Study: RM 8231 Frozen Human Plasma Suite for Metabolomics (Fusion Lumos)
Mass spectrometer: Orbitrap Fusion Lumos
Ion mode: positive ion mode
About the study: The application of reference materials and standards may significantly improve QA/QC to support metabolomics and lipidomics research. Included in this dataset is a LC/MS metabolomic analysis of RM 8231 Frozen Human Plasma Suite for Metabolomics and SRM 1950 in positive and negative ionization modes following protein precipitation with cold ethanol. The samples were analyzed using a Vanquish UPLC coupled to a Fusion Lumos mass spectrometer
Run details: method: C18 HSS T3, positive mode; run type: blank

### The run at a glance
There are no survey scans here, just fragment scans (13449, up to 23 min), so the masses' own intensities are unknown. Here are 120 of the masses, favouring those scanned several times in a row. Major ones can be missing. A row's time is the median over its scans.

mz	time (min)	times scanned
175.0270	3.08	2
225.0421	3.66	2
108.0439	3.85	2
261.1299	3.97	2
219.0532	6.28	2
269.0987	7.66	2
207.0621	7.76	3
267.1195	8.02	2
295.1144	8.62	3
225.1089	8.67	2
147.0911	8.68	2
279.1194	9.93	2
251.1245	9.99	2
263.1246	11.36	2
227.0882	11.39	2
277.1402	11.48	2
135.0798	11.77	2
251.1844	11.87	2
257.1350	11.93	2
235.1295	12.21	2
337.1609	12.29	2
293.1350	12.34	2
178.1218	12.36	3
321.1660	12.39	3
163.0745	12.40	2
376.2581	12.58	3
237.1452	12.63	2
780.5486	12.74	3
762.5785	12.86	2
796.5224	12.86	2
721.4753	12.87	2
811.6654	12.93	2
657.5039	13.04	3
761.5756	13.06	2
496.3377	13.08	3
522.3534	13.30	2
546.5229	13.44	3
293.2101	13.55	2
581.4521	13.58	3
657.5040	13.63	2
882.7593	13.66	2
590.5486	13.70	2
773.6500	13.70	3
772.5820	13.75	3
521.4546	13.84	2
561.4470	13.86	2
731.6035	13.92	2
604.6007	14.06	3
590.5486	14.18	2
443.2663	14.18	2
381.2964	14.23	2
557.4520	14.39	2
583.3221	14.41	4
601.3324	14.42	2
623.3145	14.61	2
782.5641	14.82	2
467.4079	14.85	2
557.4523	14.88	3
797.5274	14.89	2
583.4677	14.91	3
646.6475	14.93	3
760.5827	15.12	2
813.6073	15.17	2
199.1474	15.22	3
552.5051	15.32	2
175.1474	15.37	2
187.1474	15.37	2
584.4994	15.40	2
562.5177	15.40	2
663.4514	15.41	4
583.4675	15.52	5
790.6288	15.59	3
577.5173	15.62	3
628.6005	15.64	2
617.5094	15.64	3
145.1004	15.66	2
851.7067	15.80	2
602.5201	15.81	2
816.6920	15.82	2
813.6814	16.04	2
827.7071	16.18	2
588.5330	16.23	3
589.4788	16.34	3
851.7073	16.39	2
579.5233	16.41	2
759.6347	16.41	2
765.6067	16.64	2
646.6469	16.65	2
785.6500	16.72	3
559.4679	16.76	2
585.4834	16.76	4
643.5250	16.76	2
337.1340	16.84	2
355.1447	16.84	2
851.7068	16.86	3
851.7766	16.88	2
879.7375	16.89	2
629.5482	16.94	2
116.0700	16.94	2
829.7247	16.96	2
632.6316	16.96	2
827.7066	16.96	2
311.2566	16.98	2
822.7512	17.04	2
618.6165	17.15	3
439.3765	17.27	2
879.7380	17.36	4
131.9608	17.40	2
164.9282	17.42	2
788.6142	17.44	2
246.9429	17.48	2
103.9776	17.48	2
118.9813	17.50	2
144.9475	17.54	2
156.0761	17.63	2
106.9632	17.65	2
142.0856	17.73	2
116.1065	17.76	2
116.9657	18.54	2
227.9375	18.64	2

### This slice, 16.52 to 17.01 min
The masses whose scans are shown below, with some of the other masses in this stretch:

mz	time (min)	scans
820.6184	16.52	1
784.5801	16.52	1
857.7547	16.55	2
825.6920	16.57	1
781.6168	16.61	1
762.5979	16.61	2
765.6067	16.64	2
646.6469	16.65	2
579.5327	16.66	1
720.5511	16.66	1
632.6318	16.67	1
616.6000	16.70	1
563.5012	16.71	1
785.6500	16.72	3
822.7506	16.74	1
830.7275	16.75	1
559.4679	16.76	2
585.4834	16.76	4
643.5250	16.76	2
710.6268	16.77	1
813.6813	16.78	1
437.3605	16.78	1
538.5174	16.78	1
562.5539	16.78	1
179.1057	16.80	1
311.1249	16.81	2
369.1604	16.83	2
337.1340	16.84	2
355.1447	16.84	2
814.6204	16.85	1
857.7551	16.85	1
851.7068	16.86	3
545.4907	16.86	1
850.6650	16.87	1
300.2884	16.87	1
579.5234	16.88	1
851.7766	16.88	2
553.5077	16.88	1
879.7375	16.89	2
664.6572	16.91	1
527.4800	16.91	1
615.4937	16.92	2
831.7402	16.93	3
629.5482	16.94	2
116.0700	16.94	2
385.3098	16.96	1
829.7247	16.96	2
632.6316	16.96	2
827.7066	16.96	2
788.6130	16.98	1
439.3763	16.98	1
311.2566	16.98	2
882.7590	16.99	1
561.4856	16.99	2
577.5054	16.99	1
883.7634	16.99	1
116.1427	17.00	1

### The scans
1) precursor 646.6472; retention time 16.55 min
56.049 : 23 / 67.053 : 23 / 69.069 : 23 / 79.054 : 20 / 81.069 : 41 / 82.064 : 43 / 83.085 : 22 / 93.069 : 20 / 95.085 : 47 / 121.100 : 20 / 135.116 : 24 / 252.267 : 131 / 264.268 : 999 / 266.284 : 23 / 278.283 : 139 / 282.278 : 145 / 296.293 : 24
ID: Cer 18:1;O2/25:0, C43H85NO3, [M+H-H2O]+; ceramide by its class-specific fragments.
Fragment ions: 264.268: C18H34N+; 252.267: C17H34N+; 95.085: C7H11+; 82.064: C5H8N+; 81.069: C6H9+

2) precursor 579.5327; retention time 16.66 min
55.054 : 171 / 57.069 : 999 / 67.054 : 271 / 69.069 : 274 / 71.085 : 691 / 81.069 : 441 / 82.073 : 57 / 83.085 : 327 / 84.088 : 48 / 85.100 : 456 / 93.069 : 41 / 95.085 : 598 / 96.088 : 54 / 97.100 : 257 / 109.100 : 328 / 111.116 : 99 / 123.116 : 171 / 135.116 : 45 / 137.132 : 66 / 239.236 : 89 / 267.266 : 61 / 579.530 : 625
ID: Ion formula C37H71O4+; adduct and structure open. Estimated probability 1.00.
Fragment ions: 579.530: C37H71O4+ (precursor); 267.266: C18H35O+; 137.132: C10H17+; 135.116: C10H15+; 123.116: C9H15+; 111.116: C8H15+; 109.100: C8H13+; 97.100: C7H13+; 95.085: C7H11+; 93.069: C7H9+; 85.100: C6H13+; 83.085: C6H11+; 81.069: C6H9+; 71.085: C5H11+; 69.069: C5H9+; 67.054: C5H7+; 57.069: C4H9+; 55.054: C4H7+

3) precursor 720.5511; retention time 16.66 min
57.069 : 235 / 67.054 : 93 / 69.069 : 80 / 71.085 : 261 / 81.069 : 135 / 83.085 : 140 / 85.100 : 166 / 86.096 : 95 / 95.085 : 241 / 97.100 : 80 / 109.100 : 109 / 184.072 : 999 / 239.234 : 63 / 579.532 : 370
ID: Ion formula C39H79NO8P+; adduct and structure open. Estimated probability 1.00. Likely class: Glycerophospholipids.
Fragment ions: 579.532: C37H71O4+ (C2H8NO4P lost); 184.072: C5H15NO4P+; 109.100: C8H13+; 97.100: C7H13+; 95.085: C7H11+; 86.096: C5H12N+; 85.100: C6H13+; 83.085: C6H11+; 81.069: C6H9+; 71.085: C5H11+; 69.069: C5H9+; 67.054: C5H7+; 57.069: C4H9+

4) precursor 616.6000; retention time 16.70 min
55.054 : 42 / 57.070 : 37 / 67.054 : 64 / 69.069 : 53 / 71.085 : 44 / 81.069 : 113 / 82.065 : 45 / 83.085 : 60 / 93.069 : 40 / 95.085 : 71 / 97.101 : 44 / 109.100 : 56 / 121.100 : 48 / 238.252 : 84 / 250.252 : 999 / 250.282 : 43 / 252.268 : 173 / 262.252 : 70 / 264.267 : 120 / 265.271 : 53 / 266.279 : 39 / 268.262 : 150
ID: C41H78NO2+; most likely C41H79NO3 as [M+H-H2O]+. No structure assigned. Estimated probability 0.92. Likely class: Sphingolipids.
Fragment ions: 268.262: C17H34NO+; 264.267: C18H34N+; 252.268: C17H34N+; 250.252: C17H32N+; 121.100: C9H13+; 109.100: C8H13+; 97.101: C7H13+; 95.085: C7H11+; 83.085: C6H11+; 82.065: C5H8N+; 81.069: C6H9+; 71.085: C5H11+; 69.069: C5H9+; 67.054: C5H7+; 55.054: C4H7+

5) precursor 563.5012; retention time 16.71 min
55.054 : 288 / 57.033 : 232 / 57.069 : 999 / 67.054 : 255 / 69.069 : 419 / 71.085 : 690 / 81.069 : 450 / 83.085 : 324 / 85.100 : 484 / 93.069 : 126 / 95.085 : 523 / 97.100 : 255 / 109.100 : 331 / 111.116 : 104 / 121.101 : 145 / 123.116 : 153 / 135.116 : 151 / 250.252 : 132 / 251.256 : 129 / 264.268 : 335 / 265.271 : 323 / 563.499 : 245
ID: C36H67O4+; most likely C36H68O5 as [M+H-H2O]+. No structure assigned. Estimated probability 0.92.
Fragment ions: 563.499: C36H67O4+ (precursor); 135.116: C10H15+; 123.116: C9H15+; 121.101: C9H13+; 111.116: C8H15+; 109.100: C8H13+; 97.100: C7H13+; 95.085: C7H11+; 93.069: C7H9+; 85.100: C6H13+; 83.085: C6H11+; 81.069: C6H9+; 71.085: C5H11+; 69.069: C5H9+; 67.054: C5H7+; 57.069: C4H9+; 57.033: C3H5O+; 55.054: C4H7+

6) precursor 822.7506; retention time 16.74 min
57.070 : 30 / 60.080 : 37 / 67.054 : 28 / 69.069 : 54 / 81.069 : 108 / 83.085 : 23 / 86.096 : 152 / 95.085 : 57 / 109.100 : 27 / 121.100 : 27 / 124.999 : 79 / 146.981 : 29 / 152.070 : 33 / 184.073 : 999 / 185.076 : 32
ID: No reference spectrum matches. No formula scored well. Small ions: 95.085 C7H11+, 86.096 C5H12N+, 81.069 C6H9+, 69.069 C5H9+.

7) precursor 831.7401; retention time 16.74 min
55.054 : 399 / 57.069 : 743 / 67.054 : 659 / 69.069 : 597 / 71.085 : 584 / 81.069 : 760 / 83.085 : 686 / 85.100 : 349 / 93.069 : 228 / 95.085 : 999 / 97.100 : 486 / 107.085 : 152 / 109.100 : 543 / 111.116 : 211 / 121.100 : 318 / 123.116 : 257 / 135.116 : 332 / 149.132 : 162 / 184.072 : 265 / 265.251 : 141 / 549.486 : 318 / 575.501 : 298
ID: Tentative composition C53H99O6+.
Fragment ions: 575.501: C37H67O4+; 265.251: C18H33O+; 149.132: C11H17+; 135.116: C10H15+; 123.116: C9H15+; 121.100: C9H13+; 111.116: C8H15+; 109.100: C8H13+; 107.085: C8H11+; 97.100: C7H13+; 95.085: C7H11+; 93.069: C7H9+; 85.100: C6H13+; 83.085: C6H11+; 81.069: C6H9+; 71.085: C5H11+; 69.069: C5H9+; 67.054: C5H7+; 57.069: C4H9+; 55.054: C4H7+

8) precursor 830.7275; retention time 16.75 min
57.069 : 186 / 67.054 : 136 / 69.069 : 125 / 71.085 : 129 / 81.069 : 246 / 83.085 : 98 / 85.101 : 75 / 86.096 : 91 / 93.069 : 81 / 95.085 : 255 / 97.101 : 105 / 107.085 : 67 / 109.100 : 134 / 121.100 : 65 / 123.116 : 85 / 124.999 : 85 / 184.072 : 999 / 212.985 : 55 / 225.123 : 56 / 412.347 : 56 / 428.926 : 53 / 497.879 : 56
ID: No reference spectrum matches. No formula scored well. Small ions: 123.116 C9H15+, 121.100 C9H13+, 109.100 C8H13+, 107.085 C8H11+, 97.101 C7H13+, 95.085 C7H11+, 93.069 C7H9+, 86.096 C5H12N+, 85.101 C6H13+, 83.085 C6H11+, 81.069 C6H9+, 71.085 C5H11+, 69.069 C5H9+, 67.054 C5H7+, 57.069 C4H9+.

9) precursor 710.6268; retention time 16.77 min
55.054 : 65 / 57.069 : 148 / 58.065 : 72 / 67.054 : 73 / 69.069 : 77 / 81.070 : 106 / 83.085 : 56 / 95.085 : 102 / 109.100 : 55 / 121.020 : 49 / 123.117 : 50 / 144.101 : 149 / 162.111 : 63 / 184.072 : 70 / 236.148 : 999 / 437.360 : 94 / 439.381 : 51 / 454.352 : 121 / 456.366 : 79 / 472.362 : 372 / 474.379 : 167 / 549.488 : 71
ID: Tentative composition C43H84NO6+. Estimated probability 0.51.
Fragment ions: 472.362: C26H50NO6+; 456.366: C26H50NO5+; 437.360: C27H49O4+; 236.148: C10H22NO5+; 162.111: C7H16NO3+; 109.100: C8H13+; 95.085: C7H11+; 83.085: C6H11+; 81.070: C6H9+; 69.069: C5H9+; 67.054: C5H7+; 57.069: C4H9+; 55.054: C4H7+

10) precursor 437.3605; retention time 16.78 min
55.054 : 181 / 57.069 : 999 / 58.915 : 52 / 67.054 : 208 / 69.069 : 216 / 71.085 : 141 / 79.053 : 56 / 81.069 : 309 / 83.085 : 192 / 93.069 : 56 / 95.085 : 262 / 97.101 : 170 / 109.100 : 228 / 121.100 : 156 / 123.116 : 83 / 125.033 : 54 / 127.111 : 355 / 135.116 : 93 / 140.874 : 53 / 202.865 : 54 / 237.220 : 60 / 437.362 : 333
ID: A weak lead: MG 22:0, C25H50O4, [M+Na]+. Estimated probability 0.56.
Fragment ions: 237.220: C16H29O+; 135.116: C10H15+; 127.111: C8H15O+; 123.116: C9H15+; 121.100: C9H13+; 109.100: C8H13+; 97.101: C7H13+; 95.085: C7H11+; 93.069: C7H9+; 83.085: C6H11+; 81.069: C6H9+; 79.053: C6H7+; 71.085: C5H11+; 69.069: C5H9+; 67.054: C5H7+; 57.069: C4H9+; 55.054: C4H7+

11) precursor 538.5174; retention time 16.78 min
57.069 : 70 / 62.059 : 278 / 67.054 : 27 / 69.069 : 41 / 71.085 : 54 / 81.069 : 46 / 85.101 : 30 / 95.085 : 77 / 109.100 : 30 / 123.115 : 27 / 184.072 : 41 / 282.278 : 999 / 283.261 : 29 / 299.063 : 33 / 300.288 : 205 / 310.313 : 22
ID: C34H68NO3+; most likely C34H67NO3 as [M+H]+. No structure assigned. Estimated probability 0.93.
Fragment ions: 300.288: C18H38NO2+; 282.278: C18H36NO+; 95.085: C7H11+; 81.069: C6H9+; 71.085: C5H11+; 69.069: C5H9+; 62.059: C2H8NO+; 57.069: C4H9+
Possible structures for C34H67NO3 [M+H]+ (probability): 28% 2-(hexadecanoylamino)ethyl hexadecanoate, CCCCCCCCCCCCCCCC(=O)NCCOC(=O)CCCCCCCCCCCCCCC; 18% N-hexadecanoyl-N-(2-hydroxyethyl)hexadecanamide, CCCCCCCCCCCCCCCC(=O)N(CCO)C(=O)CCCCCCCCCCCCCCC; 4% 2-(2-heptylnonanoylamino)ethyl 2-hexyldecanoate, CCCCCCCCC(CCCCCC)C(=O)OCCNC(=O)C(CCCCCCC)CCCCCCC; 50% none of these

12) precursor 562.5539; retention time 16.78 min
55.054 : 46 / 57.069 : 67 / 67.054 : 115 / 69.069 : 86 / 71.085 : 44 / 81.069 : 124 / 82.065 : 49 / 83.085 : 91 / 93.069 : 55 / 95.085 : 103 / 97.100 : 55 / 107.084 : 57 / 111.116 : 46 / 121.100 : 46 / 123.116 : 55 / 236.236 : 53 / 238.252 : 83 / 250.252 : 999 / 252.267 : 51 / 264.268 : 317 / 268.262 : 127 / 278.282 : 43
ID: [M+H-H2O]+ of Cer 37:1;O2, C37H73NO3 (rule-based lipid annotation).
Fragment ions: 278.282: C19H36N+; 268.262: C17H34NO+; 252.267: C17H34N+; 250.252: C17H32N+; 238.252: C16H32N+; 236.236: C16H30N+; 123.116: C9H15+; 121.100: C9H13+; 111.116: C8H15+; 107.084: C8H11+; 97.100: C7H13+; 95.085: C7H11+; 93.069: C7H9+; 83.085: C6H11+; 82.065: C5H8N+; 81.069: C6H9+; 71.085: C5H11+; 69.069: C5H9+; 67.054: C5H7+; 57.069: C4H9+; 55.054: C4H7+

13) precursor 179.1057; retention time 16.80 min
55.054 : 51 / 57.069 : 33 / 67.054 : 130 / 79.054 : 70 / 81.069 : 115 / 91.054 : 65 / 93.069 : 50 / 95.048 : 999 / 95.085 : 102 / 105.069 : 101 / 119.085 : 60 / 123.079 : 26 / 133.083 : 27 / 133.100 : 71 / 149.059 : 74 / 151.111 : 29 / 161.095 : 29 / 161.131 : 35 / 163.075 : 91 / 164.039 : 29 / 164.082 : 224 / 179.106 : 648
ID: Ion formula C11H15O2+; adduct and structure open. Estimated probability 1.00.
Fragment ions: 179.106: C11H15O2+ (precursor); 164.082: C10H12O2+•; 163.075: C10H11O2+ (CH4 lost); 149.059: C9H9O2+ (C2H6 lost); 133.100: C10H13+ (CH2O2 lost); 119.085: C9H11+ (C2H4O2 lost); 105.069: C8H9+ (C3H6O2 lost); 95.085: C7H11+ (C4H4O2 lost); 95.048: C6H7O+ (C5H8O lost); 93.069: C7H9+ (C4H6O2 lost); 91.054: C7H7+ (C4H8O2 lost); 81.069: C6H9+ (C5H6O2 lost); 79.054: C6H7+ (C5H8O2 lost); 67.054: C5H7+ (C6H8O2 lost); 55.054: C4H7+ (C7H8O2 lost)

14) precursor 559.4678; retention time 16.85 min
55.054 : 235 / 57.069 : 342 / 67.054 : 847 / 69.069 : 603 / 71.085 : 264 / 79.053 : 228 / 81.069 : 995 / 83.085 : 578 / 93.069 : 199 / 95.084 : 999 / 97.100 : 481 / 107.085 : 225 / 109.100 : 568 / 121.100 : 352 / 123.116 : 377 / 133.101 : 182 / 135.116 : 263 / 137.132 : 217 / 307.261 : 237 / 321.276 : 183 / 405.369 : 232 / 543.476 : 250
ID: Tentative composition C36H63O4+. Estimated probability 0.82.
Fragment ions: 405.369: C27H49O2+ (C9H14O2 lost); 321.276: C21H37O2+; 307.261: C20H35O2+; 137.132: C10H17+; 135.116: C10H15+; 133.101: C10H13+; 123.116: C9H15+; 121.100: C9H13+; 109.100: C8H13+; 107.085: C8H11+; 97.100: C7H13+; 95.084: C7H11+; 93.069: C7H9+; 83.085: C6H11+; 81.069: C6H9+; 79.053: C6H7+; 71.085: C5H11+; 69.069: C5H9+; 67.054: C5H7+; 57.069: C4H9+; 55.054: C4H7+

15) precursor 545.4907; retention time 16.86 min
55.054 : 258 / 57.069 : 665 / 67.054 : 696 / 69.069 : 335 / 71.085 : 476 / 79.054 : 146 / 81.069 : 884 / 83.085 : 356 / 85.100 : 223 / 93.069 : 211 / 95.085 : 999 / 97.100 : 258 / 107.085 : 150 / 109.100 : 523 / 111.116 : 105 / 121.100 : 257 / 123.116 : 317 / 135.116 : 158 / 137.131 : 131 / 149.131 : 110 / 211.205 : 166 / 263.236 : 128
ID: A weak lead: FA 36:3;O2, C36H66O4, [M+H-H2O]+. Estimated probability 0.58.
Fragment ions: 263.236: C18H31O+; 211.205: C14H27O+; 149.131: C11H17+; 137.131: C10H17+; 135.116: C10H15+; 123.116: C9H15+; 121.100: C9H13+; 111.116: C8H15+; 109.100: C8H13+; 107.085: C8H11+; 97.100: C7H13+; 95.085: C7H11+; 93.069: C7H9+; 85.100: C6H13+; 83.085: C6H11+; 81.069: C6H9+; 79.054: C6H7+; 71.085: C5H11+; 69.069: C5H9+; 67.054: C5H7+; 57.069: C4H9+; 55.054: C4H7+

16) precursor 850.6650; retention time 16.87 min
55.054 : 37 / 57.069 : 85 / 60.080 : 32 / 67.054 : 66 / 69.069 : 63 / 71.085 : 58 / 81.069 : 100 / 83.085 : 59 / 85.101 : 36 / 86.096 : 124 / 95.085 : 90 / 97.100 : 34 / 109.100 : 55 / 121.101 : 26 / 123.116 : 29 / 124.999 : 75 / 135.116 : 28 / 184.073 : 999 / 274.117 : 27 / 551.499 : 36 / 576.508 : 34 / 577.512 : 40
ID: [M+H]+ of PC O-42:5, C50H92NO7P (rule-based lipid annotation).
Fragment ions: 184.073: C5H15NO4P+; 124.999: C2H6O4P+; 109.100: C8H13+; 95.085: C7H11+; 86.096: C5H12N+; 83.085: C6H11+; 81.069: C6H9+; 71.085: C5H11+; 69.069: C5H9+; 67.054: C5H7+; 57.069: C4H9+

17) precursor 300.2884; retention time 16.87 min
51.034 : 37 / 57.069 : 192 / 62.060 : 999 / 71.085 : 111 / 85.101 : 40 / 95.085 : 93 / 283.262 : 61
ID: C18H37NO2, seen as [M+H]+. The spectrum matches Palmitoylethanolamide, CCCCCCCCCCCCCCCC(=O)NCCO (MSI level 2). Shorthand NAE 16:0. The spectrum does not place double bonds or branches.
Fragment ions: 95.085: C7H11+; 85.101: C6H13+; 71.085: C5H11+; 62.060: C2H8NO+; 57.069: C4H9+

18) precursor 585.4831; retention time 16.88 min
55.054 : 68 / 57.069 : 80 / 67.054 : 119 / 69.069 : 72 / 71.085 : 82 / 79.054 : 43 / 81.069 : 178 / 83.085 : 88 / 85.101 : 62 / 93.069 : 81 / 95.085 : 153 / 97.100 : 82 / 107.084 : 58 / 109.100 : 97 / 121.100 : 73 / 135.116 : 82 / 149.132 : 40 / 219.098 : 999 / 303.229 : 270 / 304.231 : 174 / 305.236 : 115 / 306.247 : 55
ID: C36H66NaO4+; most likely C36H66O4 as [M+Na]+. No structure assigned. A better scan would help confirm this. Estimated probability 0.84.
Fragment ions: 303.229: C20H31O2+; 219.098: C11H16NaO3+; 135.116: C10H15+; 121.100: C9H13+; 109.100: C8H13+; 107.084: C8H11+; 97.100: C7H13+; 95.085: C7H11+; 93.069: C7H9+; 85.101: C6H13+; 83.085: C6H11+; 81.069: C6H9+; 79.054: C6H7+; 71.085: C5H11+; 69.069: C5H9+; 67.054: C5H7+; 57.069: C4H9+; 55.054: C4H7+
Possible structures for C36H66O4 [M+Na]+ (probability): 8% FAHFA 36:2, CCCCCCCCC=CCCCCCCCC(=O)OC(C=CCCCCCCCC)CCCCCCC(=O)O; 8% 12-[(9Z,12Z)-octadeca-9,12-dienoyl]oxyoctadecanoic acid, CCCCCC=CCC=CCCCCCCCC(=O)OC(CCCCCC)CCCCCCCCCCC(=O)O; 5% 10-[(9Z,12Z)-octadeca-9,12-dienoyl]oxyoctadecanoic acid, CCCCCC=CCC=CCCCCCCCC(=O)OC(CCCCCCCC)CCCCCCCCC(=O)O; 4% [(Z)-octadec-9-enoyl] (Z)-octadec-9-eneperoxoate, CCCCCCCCC=CCCCCCCCC(=O)OOC(=O)CCCCCCCC=CCCCCCCCC; 3% 11-[(9Z,12Z)-octadeca-9,12-dienoyl]oxyoctadecanoic acid, CCCCCC=CCC=CCCCCCCCC(=O)OC(CCCCCCC)CCCCCCCCCC(=O)O; 72% none of these

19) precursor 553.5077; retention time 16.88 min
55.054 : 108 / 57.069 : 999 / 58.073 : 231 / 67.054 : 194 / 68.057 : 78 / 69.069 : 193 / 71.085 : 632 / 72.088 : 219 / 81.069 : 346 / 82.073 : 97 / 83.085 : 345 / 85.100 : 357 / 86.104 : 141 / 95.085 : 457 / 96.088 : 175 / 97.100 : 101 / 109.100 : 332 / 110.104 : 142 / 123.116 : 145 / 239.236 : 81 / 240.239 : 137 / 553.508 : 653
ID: Tentative composition C35H67O4+. What was isolated is the M+2 isotope of that ion. Estimated probability 0.59.

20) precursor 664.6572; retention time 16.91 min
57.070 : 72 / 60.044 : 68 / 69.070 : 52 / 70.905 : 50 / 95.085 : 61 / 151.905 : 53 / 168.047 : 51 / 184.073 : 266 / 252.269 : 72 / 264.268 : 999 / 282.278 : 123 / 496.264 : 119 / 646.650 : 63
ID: [M+H]+ of Cer 18:1;O2/25:0, C43H85NO3 (rule-based lipid annotation).
Fragment ions: 282.278: C18H36NO+; 264.268: C18H34N+; 95.085: C7H11+; 69.070: C5H9+; 60.044: C2H6NO+; 57.070: C4H9+

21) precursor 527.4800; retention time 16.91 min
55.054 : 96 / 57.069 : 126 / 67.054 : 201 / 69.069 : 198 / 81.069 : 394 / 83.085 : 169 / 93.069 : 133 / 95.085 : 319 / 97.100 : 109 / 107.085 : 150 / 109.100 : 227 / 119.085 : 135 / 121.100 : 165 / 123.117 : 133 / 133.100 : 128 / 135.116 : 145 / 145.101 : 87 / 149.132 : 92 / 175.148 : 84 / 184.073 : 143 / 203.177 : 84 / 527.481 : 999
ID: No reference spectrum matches. Formula candidates: C36H63O2+ 0.86. If right, neutral C36H62O2, [M+H]+. If C36H63O2+: assigned ions: 175.148 C13H19+, 149.132 C11H17+, 145.101 C11H13+, 135.116 C10H15+, 133.100 C10H13+, 123.117 C9H15+, 121.100 C9H13+, 119.085 C9H11+, 109.100 C8H13+, 107.085 C8H11+, 97.100 C7H13+, 95.085 C7H11+, 93.069 C7H9+, 83.085 C6H11+, 81.069 C6H9+, 69.069 C5H9+, 67.054 C5H7+, 57.069 C4H9+, 55.054 C4H7+.

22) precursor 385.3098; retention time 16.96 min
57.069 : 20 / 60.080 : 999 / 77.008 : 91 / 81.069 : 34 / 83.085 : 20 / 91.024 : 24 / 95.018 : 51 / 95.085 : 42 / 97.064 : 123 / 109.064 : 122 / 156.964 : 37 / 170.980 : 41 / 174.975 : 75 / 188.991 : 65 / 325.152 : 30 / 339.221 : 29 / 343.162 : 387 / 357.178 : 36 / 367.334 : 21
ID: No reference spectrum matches. No formula scored well. Small ions: 109.064 C7H9O+, 97.064 C6H9O+, 60.080 C3H10N+.

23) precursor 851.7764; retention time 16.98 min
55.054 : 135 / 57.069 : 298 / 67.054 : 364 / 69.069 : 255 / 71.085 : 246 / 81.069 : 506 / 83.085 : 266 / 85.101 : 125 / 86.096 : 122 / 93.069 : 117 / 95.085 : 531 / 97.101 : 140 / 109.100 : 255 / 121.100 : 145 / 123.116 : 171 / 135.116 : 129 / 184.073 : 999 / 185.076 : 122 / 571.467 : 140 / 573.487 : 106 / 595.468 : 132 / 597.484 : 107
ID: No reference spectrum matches. No formula scored well. Small ions: 135.116 C10H15+, 123.116 C9H15+, 121.100 C9H13+, 109.100 C8H13+, 97.101 C7H13+, 95.085 C7H11+, 93.069 C7H9+, 86.096 C5H12N+, 85.101 C6H13+, 83.085 C6H11+, 81.069 C6H9+, 71.085 C5H11+, 69.069 C5H9+, 67.054 C5H7+, 57.069 C4H9+, 55.054 C4H7+.

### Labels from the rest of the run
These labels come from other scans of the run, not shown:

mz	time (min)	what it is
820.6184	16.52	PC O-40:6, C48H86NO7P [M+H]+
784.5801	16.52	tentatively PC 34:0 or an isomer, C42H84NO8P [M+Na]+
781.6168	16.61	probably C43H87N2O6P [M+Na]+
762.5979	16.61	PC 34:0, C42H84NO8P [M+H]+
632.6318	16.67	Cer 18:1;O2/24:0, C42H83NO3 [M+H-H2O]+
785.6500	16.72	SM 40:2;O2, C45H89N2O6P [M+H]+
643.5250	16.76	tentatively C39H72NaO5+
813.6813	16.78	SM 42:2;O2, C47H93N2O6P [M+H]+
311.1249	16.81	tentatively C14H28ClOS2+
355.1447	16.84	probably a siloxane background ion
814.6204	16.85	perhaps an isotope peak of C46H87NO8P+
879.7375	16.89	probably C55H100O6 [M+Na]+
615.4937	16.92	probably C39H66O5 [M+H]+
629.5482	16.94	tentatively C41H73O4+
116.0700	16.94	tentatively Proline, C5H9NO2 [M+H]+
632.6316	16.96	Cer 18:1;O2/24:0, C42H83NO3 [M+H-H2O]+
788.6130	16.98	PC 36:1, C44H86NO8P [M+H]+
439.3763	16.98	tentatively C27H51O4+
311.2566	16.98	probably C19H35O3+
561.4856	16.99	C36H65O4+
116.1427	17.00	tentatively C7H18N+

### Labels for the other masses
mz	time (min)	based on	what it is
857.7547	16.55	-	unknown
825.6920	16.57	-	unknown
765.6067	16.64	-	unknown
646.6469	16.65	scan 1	Cer 18:1;O2/25:0, C43H85NO3 [M+H-H2O]+
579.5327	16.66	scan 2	C37H71O4+
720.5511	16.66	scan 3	C39H79NO8P+
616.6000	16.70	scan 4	probably C41H79NO3 [M+H-H2O]+
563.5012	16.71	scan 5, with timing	probably [M+H]+ of the molecule that gives 585.4834 (C36H66O4)
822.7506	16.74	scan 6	unknown
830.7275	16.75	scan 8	unknown
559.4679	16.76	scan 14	tentatively C36H63O4+
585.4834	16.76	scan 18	probably C36H66O4 [M+Na]+
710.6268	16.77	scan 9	tentatively C43H84NO6+
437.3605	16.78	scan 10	tentatively MG 22:0, C25H50O4 [M+Na]+
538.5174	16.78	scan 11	probably C34H67NO3 [M+H]+
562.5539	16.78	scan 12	Cer 37:1;O2, C37H73NO3 [M+H-H2O]+
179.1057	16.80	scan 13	C11H15O2+
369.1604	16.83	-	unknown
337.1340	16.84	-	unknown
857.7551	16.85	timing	probably [M+H]+ of the molecule that gives 879.7375 (C55H100O6)
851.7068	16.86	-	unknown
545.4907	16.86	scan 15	tentatively FA 36:3;O2, C36H66O4 [M+H-H2O]+
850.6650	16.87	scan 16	PC O-42:5, C50H92NO7P [M+H]+
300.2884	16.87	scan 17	putatively Palmitoylethanolamide or an isomer, C18H37NO2 [M+H]+
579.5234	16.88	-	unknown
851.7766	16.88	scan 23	unknown
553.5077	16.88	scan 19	perhaps an isotope peak of C35H67O4+
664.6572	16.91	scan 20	Cer 18:1;O2/25:0, C43H85NO3 [M+H]+
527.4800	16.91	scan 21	unknown
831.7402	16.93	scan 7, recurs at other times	tentatively C53H99O6+ (perhaps background, or a peak's tail)
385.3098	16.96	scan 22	unknown
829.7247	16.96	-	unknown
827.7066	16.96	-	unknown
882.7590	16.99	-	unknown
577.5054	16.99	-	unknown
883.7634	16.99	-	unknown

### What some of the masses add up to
- At 16.76 min, 2 masses probably come from one molecule, C36H66O4: 585.4834 [M+Na]+ and 563.5012 [M+H]+.
- At 16.89 min, 2 masses probably come from one molecule, C55H100O6: 879.7375 [M+Na]+ and 857.7551 [M+H]+.